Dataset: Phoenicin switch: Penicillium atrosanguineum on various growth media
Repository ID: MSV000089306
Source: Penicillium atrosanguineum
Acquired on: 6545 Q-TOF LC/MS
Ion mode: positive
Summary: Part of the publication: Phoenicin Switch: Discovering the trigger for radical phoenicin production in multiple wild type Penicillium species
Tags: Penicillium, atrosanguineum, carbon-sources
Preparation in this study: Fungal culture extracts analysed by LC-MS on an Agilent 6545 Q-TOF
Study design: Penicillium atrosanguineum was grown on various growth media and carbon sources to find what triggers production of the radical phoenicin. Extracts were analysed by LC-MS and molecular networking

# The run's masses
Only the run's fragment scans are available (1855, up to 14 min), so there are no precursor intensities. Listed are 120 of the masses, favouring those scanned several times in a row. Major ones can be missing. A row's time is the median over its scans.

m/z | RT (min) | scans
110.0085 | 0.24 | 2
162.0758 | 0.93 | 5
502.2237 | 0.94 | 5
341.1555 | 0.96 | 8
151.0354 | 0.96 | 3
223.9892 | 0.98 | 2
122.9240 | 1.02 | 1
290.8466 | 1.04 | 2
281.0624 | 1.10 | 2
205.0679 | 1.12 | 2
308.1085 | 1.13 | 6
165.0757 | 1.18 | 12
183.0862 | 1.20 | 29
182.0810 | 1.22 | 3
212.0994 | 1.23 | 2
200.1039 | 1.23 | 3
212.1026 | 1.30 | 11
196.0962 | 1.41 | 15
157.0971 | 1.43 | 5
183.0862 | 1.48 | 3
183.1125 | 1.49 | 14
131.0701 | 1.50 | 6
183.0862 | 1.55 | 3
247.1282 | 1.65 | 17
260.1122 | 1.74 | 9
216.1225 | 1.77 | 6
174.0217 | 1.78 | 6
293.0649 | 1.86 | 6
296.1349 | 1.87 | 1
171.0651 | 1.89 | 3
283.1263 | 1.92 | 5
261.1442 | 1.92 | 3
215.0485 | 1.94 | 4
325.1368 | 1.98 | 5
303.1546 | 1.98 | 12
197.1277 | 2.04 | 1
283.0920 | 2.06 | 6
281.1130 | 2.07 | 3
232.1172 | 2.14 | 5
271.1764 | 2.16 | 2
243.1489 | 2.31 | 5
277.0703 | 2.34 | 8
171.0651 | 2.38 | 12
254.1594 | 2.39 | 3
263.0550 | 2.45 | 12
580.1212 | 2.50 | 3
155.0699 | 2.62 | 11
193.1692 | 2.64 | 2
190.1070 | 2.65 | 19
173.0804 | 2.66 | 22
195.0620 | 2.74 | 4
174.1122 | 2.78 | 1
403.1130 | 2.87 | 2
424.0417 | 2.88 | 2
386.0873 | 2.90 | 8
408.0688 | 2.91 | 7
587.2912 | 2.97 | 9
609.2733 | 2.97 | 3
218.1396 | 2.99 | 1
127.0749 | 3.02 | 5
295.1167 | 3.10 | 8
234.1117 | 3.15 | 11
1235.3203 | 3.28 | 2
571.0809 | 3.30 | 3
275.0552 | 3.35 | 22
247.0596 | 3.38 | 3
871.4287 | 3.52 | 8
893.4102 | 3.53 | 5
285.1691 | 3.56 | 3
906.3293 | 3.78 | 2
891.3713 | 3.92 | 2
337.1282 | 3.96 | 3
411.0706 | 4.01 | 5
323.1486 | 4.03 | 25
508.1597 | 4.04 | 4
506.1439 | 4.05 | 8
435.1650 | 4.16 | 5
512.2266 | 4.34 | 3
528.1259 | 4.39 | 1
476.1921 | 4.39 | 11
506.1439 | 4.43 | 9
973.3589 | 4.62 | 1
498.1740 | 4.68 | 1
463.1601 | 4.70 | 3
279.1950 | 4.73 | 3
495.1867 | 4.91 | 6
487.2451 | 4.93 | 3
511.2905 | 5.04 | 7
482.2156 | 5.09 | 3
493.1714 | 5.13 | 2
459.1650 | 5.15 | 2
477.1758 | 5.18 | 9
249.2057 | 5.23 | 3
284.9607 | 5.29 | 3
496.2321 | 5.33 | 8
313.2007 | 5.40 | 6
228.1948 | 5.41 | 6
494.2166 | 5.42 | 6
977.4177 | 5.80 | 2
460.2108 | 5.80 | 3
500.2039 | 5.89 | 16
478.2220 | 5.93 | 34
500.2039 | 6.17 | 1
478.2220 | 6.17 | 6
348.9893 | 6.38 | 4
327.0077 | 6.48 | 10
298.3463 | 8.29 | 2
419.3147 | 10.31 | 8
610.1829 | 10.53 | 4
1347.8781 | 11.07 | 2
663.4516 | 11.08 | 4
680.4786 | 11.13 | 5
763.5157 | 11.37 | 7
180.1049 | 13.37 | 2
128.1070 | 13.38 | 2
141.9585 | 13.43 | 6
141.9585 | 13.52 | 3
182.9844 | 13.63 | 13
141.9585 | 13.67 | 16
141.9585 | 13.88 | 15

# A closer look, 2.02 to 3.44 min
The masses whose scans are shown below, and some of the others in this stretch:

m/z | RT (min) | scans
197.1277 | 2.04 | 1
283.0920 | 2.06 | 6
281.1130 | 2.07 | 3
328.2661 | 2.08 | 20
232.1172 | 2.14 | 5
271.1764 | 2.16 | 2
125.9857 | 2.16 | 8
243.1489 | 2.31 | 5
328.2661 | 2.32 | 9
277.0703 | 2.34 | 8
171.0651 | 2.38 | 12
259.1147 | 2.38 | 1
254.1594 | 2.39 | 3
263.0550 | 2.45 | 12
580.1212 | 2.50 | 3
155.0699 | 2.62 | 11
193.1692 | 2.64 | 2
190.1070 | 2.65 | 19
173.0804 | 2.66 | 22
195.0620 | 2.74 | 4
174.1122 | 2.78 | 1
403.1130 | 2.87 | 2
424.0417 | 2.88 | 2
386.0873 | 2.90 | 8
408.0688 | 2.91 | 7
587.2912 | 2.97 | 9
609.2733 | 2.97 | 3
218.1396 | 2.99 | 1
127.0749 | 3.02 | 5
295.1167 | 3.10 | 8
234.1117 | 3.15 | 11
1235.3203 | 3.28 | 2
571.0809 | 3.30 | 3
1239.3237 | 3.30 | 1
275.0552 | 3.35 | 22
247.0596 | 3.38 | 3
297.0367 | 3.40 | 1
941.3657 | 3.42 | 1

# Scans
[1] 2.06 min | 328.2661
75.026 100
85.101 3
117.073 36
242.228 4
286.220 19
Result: Neutral losses: C3H6 to 286.220. Ranked ion formulas (unconfirmed): C19H38NOS+ 0.25. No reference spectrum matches.

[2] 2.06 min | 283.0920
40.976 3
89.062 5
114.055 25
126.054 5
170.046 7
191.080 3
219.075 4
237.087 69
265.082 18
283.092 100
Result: C12H15N2O6+; most likely C12H14N2O6 as [M+H]+. No structure assigned. This scan alone may not settle the call.
Annotated peaks:
- 114.055 = C5H8NO2+
- 126.054 = C6H8NO2+
- 191.080 = C10H11N2O2+
- 237.087 = C11H13N2O4+
- 265.082 = C12H13N2O5+
- 283.092 = C12H15N2O6+ precursor

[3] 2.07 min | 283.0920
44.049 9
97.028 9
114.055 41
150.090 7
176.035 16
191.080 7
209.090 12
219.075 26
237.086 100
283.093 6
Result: C12H15N2O6+; most likely C12H14N2O6 as [M+H]+. No structure assigned. This scan alone may not settle the call.
Annotated peaks:
- 44.049 = C2H6N+
- 97.028 = C5H5O2+
- 114.055 = C5H8NO2+
- 176.035 = C9H6NO3+
- 191.080 = C10H11N2O2+
- 219.075 = C11H11N2O3+
- 237.086 = C11H13N2O4+
- 283.093 = C12H15N2O6+ precursor

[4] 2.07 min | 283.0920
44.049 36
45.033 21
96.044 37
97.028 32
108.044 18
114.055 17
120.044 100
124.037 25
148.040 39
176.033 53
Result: Tentative composition C12H15N2O6+.
Candidates, with the chance of each:
- C#CCn1cc(C2OC(CO)C(O)C2O)c(=O)[nH]c1=O as [M+H]+, p=14%
- CC#Cn1cc(C2OC(CO)C(O)C2O)c(=O)[nH]c1=O as [M+H]+, p=5%
- 4,5-Dimethoxy-2 nitrobenzylserine, COc1cc(COCC(N)C(=O)O)c([N+](=O)[O-])cc1OC as [M+H-H2O]+, p=3%
- other, p=78%
Annotated peaks:
- 44.049 = C2H6N+
- 45.033 = C2H5O+
- 96.044 = C5H6NO+
- 97.028 = C5H5O2+
- 108.044 = C6H6NO+
- 114.055 = C5H8NO2+
- 120.044 = C7H6NO+
- 148.040 = C8H6NO2+
- 176.033 = C9H6NO3+

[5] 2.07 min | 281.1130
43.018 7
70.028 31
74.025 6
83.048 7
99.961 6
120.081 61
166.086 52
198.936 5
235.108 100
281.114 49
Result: [M+H]+ of C13H16N2O5; best candidate, uncertain: beta-aspartyl-phenylalanine, NC(CC(=O)NC(Cc1ccccc1)C(=O)O)C(=O)O.
Candidates for C13H16N2O5 [M+H]+, with the chance of each:
- beta-aspartyl-phenylalanine, NC(CC(=O)NC(Cc1ccccc1)C(=O)O)C(=O)O, p=60%
- Asp-Phe, NC(CC(=O)O)C(=O)NC(Cc1ccccc1)C(=O)O, p=5%
- other, p=35%
Annotated peaks:
- 43.018 = C2H3O+
- 70.028 = C3H4NO+
- 83.048 = C5H7O+
- 120.081 = C8H10N+
- 166.086 = C9H12NO2+
- 235.108 = C12H15N2O3+
- 281.114 = C13H17N2O5+ precursor

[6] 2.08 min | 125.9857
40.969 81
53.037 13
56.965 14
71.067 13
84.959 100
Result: Likely inorganic or metal-containing ion.

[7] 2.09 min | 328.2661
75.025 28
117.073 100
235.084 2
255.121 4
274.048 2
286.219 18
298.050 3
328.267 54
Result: Neutral losses: C3H6 to 286.219. Ranked ion formulas (unconfirmed): C19H38NOS+ 0.31. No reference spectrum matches.

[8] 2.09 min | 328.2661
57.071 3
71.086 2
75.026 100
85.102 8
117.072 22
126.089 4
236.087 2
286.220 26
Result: Neutral losses: C3H6 to 286.220. By mass alone: 85.102 C6H13+. Ranked ion formulas (unconfirmed): C19H38NOS+ 0.27. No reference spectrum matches.

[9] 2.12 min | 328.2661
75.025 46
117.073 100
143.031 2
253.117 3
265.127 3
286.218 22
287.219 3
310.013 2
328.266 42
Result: Neutral losses: C3H6 to 286.218. Ranked ion formulas (unconfirmed): C19H38NOS+ 0.36. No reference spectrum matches.

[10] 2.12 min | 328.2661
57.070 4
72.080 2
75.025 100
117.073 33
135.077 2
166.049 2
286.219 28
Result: Neutral losses: C3H6 to 286.219. Ranked ion formulas (unconfirmed): C19H38NOS+ 0.35. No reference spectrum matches.

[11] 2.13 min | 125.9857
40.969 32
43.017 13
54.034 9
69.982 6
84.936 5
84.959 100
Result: Reads as calcium adduct ion (CaC3H4NO2+).

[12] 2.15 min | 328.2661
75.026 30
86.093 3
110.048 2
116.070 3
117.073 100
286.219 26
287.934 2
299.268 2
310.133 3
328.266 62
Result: Neutral losses: C3H6 to 286.219. Ranked ion formulas (unconfirmed): C19H38NOS+ 0.31. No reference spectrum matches.

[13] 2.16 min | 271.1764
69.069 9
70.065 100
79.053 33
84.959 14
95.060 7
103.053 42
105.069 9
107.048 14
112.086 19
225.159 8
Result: C12H23N4O3+; most likely C12H22N4O3 as [M+H]+. No structure assigned. Class: Carboxylic acids and derivatives. This scan alone may not settle the call.
Annotated peaks:
- 69.069 = C5H9+
- 70.065 = C4H8N+
- 79.053 = C6H7+
- 95.060 = C5H7N2+
- 103.053 = C8H7+
- 105.069 = C8H9+
- 107.048 = C7H7O+
- 112.086 = C5H10N3+

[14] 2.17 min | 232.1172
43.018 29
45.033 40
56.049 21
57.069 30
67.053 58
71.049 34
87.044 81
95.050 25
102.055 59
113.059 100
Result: C10H18NO5+; most likely C10H17NO5 as [M+H]+. No structure assigned.
Candidates for C10H17NO5 [M+H]+, with the chance of each:
- CC(=CC(=O)N(O)CCCC(=O)O)CCO (in silico), p=18%
- other, p=82%
Annotated peaks:
- 43.018 = C2H3O+
- 45.033 = C2H5O+
- 56.049 = C3H6N+
- 57.069 = C4H9+
- 67.053 = C5H7+
- 71.049 = C4H7O+
- 87.044 = C4H7O2+
- 95.050 = C6H7O+
- 102.055 = C4H8NO2+
- 113.059 = C6H9O2+

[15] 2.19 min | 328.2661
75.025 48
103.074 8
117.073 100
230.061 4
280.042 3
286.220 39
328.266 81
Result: Neutral losses: C3H6 to 286.220. Ranked ion formulas (unconfirmed): C19H38NOS+ 0.30. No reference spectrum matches.

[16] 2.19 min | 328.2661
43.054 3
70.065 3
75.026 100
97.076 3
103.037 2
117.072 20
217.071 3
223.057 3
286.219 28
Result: Neutral losses: C3H6 to 286.219. Ranked ion formulas (unconfirmed): C19H38NOS+ 0.31. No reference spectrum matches.

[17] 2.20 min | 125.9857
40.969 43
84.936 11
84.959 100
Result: Likely inorganic or metal-containing ion.

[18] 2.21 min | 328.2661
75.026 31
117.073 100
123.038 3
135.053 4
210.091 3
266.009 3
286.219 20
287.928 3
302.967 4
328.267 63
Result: Neutral losses: C3H6 to 286.219. Ranked ion formulas (unconfirmed): C19H38NOS+ 0.23. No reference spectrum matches.

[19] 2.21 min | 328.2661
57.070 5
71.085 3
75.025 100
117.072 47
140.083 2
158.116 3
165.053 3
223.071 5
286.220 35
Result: Neutral losses: C3H6 to 286.220. By mass alone: 57.070 C4H9+. Ranked ion formulas (unconfirmed): C19H38NOS+ 0.37. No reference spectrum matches.

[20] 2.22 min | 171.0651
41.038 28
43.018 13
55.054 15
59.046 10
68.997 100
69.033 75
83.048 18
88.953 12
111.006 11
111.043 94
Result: C8H11O4+; most likely C8H10O4 as [M+H]+. No structure assigned.
Candidates for C8H10O4 [M+H]+, with the chance of each:
- [(1E,3E)-4-acetyloxybuta-1,3-dienyl] acetate, CC(=O)OC=CC=COC(C)=O, p=6%
- 4-acetyloxybut-2-ynyl acetate, CC(=O)OCC#CCOC(C)=O, p=5%
- (5-methyl-2-methylidene-1,3-dioxol-4-yl)methyl acetate, C=C1OC(C)=C(COC(C)=O)O1, p=4%
- (5-methylidene-2-oxooxan-4-yl) acetate, C=C1COC(=O)CC1OC(C)=O, p=4%
- other, p=81%
Annotated peaks:
- 41.038 = C3H5+
- 43.018 = C2H3O+
- 55.054 = C4H7+
- 68.997 = C3HO2+
- 69.033 = C4H5O+
- 111.043 = C6H7O2+

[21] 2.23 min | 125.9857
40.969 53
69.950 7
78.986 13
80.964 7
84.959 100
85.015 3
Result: Likely inorganic or metal-containing ion.

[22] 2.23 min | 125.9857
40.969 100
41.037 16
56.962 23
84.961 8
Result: Likely inorganic or metal-containing ion.

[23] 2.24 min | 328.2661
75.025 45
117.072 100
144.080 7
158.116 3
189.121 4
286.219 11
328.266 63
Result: Neutral losses: C3H6 to 286.219. No confident formula. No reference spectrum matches.

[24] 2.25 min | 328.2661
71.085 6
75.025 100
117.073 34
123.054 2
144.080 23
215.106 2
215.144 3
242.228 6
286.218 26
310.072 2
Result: Neutral losses: C3H6 to 286.218. By mass alone: 71.085 C5H11+. Ranked ion formulas (unconfirmed): C19H38NOS+ 0.34. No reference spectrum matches.

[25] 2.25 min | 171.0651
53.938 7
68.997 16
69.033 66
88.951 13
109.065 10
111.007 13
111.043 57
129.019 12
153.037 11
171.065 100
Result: C8H11O4+; most likely C8H10O4 as [M+H]+. No structure assigned.
Candidates for C8H10O4 [M+H]+, with the chance of each:
- [(1E,3E)-4-acetyloxybuta-1,3-dienyl] acetate, CC(=O)OC=CC=COC(C)=O, p=6%
- 4-acetyloxybut-2-ynyl acetate, CC(=O)OCC#CCOC(C)=O, p=5%
- (5-methyl-2-methylidene-1,3-dioxol-4-yl)methyl acetate, C=C1OC(C)=C(COC(C)=O)O1, p=4%
- (5-methylidene-2-oxooxan-4-yl) acetate, C=C1COC(=O)CC1OC(C)=O, p=4%
- other, p=81%
Annotated peaks:
- 68.997 = C3HO2+
- 69.033 = C4H5O+
- 109.065 = C7H9O+
- 111.007 = C5H3O3+
- 111.043 = C6H7O2+
- 171.065 = C8H11O4+ precursor

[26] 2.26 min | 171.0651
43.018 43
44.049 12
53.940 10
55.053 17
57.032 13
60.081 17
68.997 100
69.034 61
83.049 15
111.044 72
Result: C8H11O4+; most likely C8H10O4 as [M+H]+. No structure assigned.
Candidates for C8H10O4 [M+H]+, with the chance of each:
- [(1E,3E)-4-acetyloxybuta-1,3-dienyl] acetate, CC(=O)OC=CC=COC(C)=O, p=6%
- 4-acetyloxybut-2-ynyl acetate, CC(=O)OCC#CCOC(C)=O, p=5%
- (5-methyl-2-methylidene-1,3-dioxol-4-yl)methyl acetate, C=C1OC(C)=C(COC(C)=O)O1, p=4%
- (5-methylidene-2-oxooxan-4-yl) acetate, C=C1COC(=O)CC1OC(C)=O, p=4%
- other, p=81%
Annotated peaks:
- 43.018 = C2H3O+
- 68.997 = C3HO2+
- 69.034 = C4H5O+
- 83.049 = C5H7O+
- 111.044 = C6H7O2+

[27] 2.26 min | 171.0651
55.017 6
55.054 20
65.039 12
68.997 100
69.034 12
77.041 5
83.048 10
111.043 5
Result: C8H11O4+; most likely C8H10O4 as [M+H]+. No structure assigned.
Candidates for C8H10O4 [M+H]+, with the chance of each:
- methyl 4-cyclopropyl-2,4-dioxobutanoate, COC(=O)C(=O)CC(=O)C1CC1, p=7%
- methyl 2-hydroxy-4-oxocyclohex-2-ene-1-carboxylate, COC(=O)C1CCC(=O)C=C1O, p=5%
- methyl 2,6-dioxocyclohexane-1-carboxylate, COC(=O)C1C(=O)CCCC1=O, p=3%
- other, p=85%
Annotated peaks:
- 55.054 = C4H7+
- 65.039 = C5H5+
- 68.997 = C3HO2+
- 69.034 = C4H5O+
- 83.048 = C5H7O+
- 111.043 = C6H7O2+

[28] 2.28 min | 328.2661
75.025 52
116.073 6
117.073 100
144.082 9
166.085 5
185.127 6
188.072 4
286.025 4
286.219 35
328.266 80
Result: Neutral losses: C3H6 to 286.219. Ranked ion formulas (unconfirmed): C19H38NOS+ 0.25. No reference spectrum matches.

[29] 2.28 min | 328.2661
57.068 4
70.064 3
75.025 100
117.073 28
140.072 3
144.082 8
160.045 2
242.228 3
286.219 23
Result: Neutral losses: C3H6 to 286.219. Ranked ion formulas (unconfirmed): C19H38NOS+ 0.32. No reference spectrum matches.

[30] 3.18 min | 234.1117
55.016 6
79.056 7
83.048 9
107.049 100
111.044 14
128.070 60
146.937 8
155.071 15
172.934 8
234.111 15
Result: The ion is C13H16NO3+.
Annotated peaks:
- 83.048 = C5H7O+
- 107.049 = C7H7O+
- 111.044 = C6H7O2+
- 128.070 = C6H10NO2+
- 155.071 = C8H11O3+
- 234.111 = C13H16NO3+ precursor

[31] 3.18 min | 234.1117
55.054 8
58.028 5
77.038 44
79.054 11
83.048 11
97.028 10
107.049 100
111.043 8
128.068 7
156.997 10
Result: The ion is C13H16NO3+.
Annotated peaks:
- 55.054 = C4H7+
- 58.028 = C2H4NO+
- 77.038 = C6H5+
- 79.054 = C6H7+
- 83.048 = C5H7O+
- 97.028 = C5H5O2+
- 107.049 = C7H7O+
- 111.043 = C6H7O2+

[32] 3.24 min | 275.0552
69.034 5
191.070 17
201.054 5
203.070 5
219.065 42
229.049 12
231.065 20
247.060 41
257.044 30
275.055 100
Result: C14H11O6+; most likely C14H10O6 as [M+H]+. No structure assigned.
Candidates for C14H10O6 [M+H]+, with the chance of each:
- 3,4,8,9-tetrahydroxy-1-methylbenzo[c]chromen-6-one, Cc1cc(O)c(O)c2oc(=O)c3cc(O)c(O)cc3c12, p=6%
- 3,4,9,10-tetrahydroxy-8-methylbenzo[c]chromen-6-one, Cc1cc2c(=O)oc3c(O)c(O)ccc3c2c(O)c1O, p=4%
- 1,2,3-trihydroxy-6-methoxyxanthen-9-one, COc1ccc2c(=O)c3c(O)c(O)c(O)cc3oc2c1, p=4%
- other, p=86%
Annotated peaks:
- 69.034 = C4H5O+
- 191.070 = C11H11O3+
- 201.054 = C12H9O3+
- 203.070 = C12H11O3+
- 219.065 = C12H11O4+
- 229.049 = C13H9O4+
- 231.065 = C13H11O4+
- 247.060 = C13H11O5+
- 257.044 = C14H9O5+
- 275.055 = C14H11O6+ precursor

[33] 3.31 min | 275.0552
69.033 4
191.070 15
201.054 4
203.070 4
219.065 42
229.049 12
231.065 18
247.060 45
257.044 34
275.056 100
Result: C14H11O6+; most likely C14H10O6 as [M+H]+. No structure assigned.
Candidates for C14H10O6 [M+H]+, with the chance of each:
- 3,4,8,9-tetrahydroxy-1-methylbenzo[c]chromen-6-one, Cc1cc(O)c(O)c2oc(=O)c3cc(O)c(O)cc3c12, p=6%
- 3,4,9,10-tetrahydroxy-8-methylbenzo[c]chromen-6-one, Cc1cc2c(=O)oc3c(O)c(O)ccc3c2c(O)c1O, p=4%
- 1,2,3-trihydroxy-6-methoxyxanthen-9-one, COc1ccc2c(=O)c3c(O)c(O)c(O)cc3oc2c1, p=4%
- other, p=86%
Annotated peaks:
- 69.033 = C4H5O+
- 191.070 = C11H11O3+
- 201.054 = C12H9O3+
- 203.070 = C12H11O3+
- 219.065 = C12H11O4+
- 229.049 = C13H9O4+
- 231.065 = C13H11O4+
- 247.060 = C13H11O5+
- 257.044 = C14H9O5+
- 275.056 = C14H11O6+ precursor

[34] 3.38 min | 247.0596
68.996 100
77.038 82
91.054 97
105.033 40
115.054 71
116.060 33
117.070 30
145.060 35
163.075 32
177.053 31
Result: Tentative composition C13H11O5+.
Annotated peaks:
- 68.996 = C3HO2+
- 77.038 = C6H5+
- 91.054 = C7H7+
- 105.033 = C7H5O+
- 115.054 = C9H7+
- 117.070 = C9H9+
- 163.075 = C10H11O2+

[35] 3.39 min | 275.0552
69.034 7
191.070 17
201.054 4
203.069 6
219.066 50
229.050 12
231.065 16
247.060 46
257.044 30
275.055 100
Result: C14H11O6+; most likely C14H10O6 as [M+H]+. No structure assigned.
Candidates for C14H10O6 [M+H]+, with the chance of each:
- 3,4,8,9-tetrahydroxy-1-methylbenzo[c]chromen-6-one, Cc1cc(O)c(O)c2oc(=O)c3cc(O)c(O)cc3c12, p=6%
- 3,4,9,10-tetrahydroxy-8-methylbenzo[c]chromen-6-one, Cc1cc2c(=O)oc3c(O)c(O)ccc3c2c(O)c1O, p=4%
- 1,2,3-trihydroxy-6-methoxyxanthen-9-one, COc1ccc2c(=O)c3c(O)c(O)c(O)cc3oc2c1, p=4%
- other, p=86%
Annotated peaks:
- 69.034 = C4H5O+
- 191.070 = C11H11O3+
- 201.054 = C12H9O3+
- 203.069 = C12H11O3+
- 219.066 = C12H11O4+
- 229.050 = C13H9O4+
- 231.065 = C13H11O4+
- 247.060 = C13H11O5+
- 257.044 = C14H9O5+
- 275.055 = C14H11O6+ precursor

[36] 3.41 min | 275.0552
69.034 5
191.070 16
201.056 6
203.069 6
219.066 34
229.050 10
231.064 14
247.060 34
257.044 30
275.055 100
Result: C14H11O6+; most likely C14H10O6 as [M+H]+. No structure assigned.
Candidates for C14H10O6 [M+H]+, with the chance of each:
- 3,4,8,9-tetrahydroxy-1-methylbenzo[c]chromen-6-one, Cc1cc(O)c(O)c2oc(=O)c3cc(O)c(O)cc3c12, p=6%
- 3,4,9,10-tetrahydroxy-8-methylbenzo[c]chromen-6-one, Cc1cc2c(=O)oc3c(O)c(O)ccc3c2c(O)c1O, p=4%
- 1,2,3-trihydroxy-6-methoxyxanthen-9-one, COc1ccc2c(=O)c3c(O)c(O)c(O)cc3oc2c1, p=4%
- other, p=86%
Annotated peaks:
- 69.034 = C4H5O+
- 191.070 = C11H11O3+
- 203.069 = C12H11O3+
- 219.066 = C12H11O4+
- 229.050 = C13H9O4+
- 231.064 = C13H11O4+
- 247.060 = C13H11O5+
- 257.044 = C14H9O5+
- 275.055 = C14H11O6+ precursor

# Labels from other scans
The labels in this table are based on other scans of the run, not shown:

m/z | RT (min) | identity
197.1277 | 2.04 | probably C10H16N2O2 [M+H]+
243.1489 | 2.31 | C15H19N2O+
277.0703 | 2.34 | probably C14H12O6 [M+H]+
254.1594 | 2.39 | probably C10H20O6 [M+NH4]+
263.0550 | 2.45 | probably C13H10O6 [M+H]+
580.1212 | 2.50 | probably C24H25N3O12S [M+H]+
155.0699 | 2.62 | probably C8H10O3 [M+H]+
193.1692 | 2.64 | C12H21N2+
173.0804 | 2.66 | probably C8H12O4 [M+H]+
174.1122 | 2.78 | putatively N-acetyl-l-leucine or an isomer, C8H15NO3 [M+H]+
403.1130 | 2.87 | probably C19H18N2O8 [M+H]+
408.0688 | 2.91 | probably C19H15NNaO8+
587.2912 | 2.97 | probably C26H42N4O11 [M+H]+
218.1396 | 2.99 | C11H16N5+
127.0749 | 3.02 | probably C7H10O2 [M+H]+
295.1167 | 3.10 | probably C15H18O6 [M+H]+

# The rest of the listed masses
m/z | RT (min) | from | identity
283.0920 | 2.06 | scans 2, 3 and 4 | probably C12H14N2O6 [M+H]+
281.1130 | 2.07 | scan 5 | tentatively beta-aspartyl-phenylalanine, C13H16N2O5 [M+H]+
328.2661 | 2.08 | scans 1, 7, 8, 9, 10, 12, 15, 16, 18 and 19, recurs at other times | unknown (perhaps background, or a peak's tail)
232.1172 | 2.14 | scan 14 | probably C10H17NO5 [M+H]+
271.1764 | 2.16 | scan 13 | probably C12H22N4O3 [M+H]+
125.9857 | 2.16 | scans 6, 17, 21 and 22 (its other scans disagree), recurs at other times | probably an inorganic or metal-containing ion (perhaps background, or a peak's tail)
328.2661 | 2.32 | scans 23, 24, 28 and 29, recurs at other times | unknown (perhaps background, or a peak's tail)
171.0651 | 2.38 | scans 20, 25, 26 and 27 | probably C8H10O4 [M+H]+
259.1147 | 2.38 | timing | probably [M+Na]+ of the molecule that gives 254.1594 (C10H20O6)
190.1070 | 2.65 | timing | probably [M+NH4]+ of the molecule that gives 173.0804 (C8H12O4)
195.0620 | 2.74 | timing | probably [M+Na]+ of the molecule that gives 173.0804 (C8H12O4)
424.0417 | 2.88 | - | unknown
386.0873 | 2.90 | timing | probably [M+H-NH3]+ of the molecule that gives 403.1130 (C19H18N2O8)
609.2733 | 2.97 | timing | probably [M+Na]+ of the molecule that gives 587.2912 (C26H42N4O11)
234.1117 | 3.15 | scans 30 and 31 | C13H16NO3+
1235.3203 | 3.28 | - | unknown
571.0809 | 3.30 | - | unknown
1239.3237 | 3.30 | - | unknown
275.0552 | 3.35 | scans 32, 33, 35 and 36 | probably C14H10O6 [M+H]+
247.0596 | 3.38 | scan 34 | tentatively C13H11O5+
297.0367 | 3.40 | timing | probably [M+Na]+ of the molecule that gives 275.0552 (C14H10O6)
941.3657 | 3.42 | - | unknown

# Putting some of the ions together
- At 2.39 min, 2 masses probably come from one molecule, C10H20O6: 254.1594 [M+NH4]+ and 259.1147 [M+Na]+.
- At 2.66 min, 3 masses probably come from one molecule, C8H12O4: 173.0804 [M+H]+, 195.0620 [M+Na]+ and 190.1070 [M+NH4]+.
- At 2.87 min, 2 masses probably come from one molecule, C19H18N2O8: 403.1130 [M+H]+ and 386.0873 [M+H-NH3]+.
- At 2.97 min, 2 masses probably come from one molecule, C26H42N4O11: 587.2912 [M+H]+ and 609.2733 [M+Na]+.
- At 3.35 min, 2 masses probably come from one molecule, C14H10O6: 275.0552 [M+H]+ and 297.0367 [M+Na]+.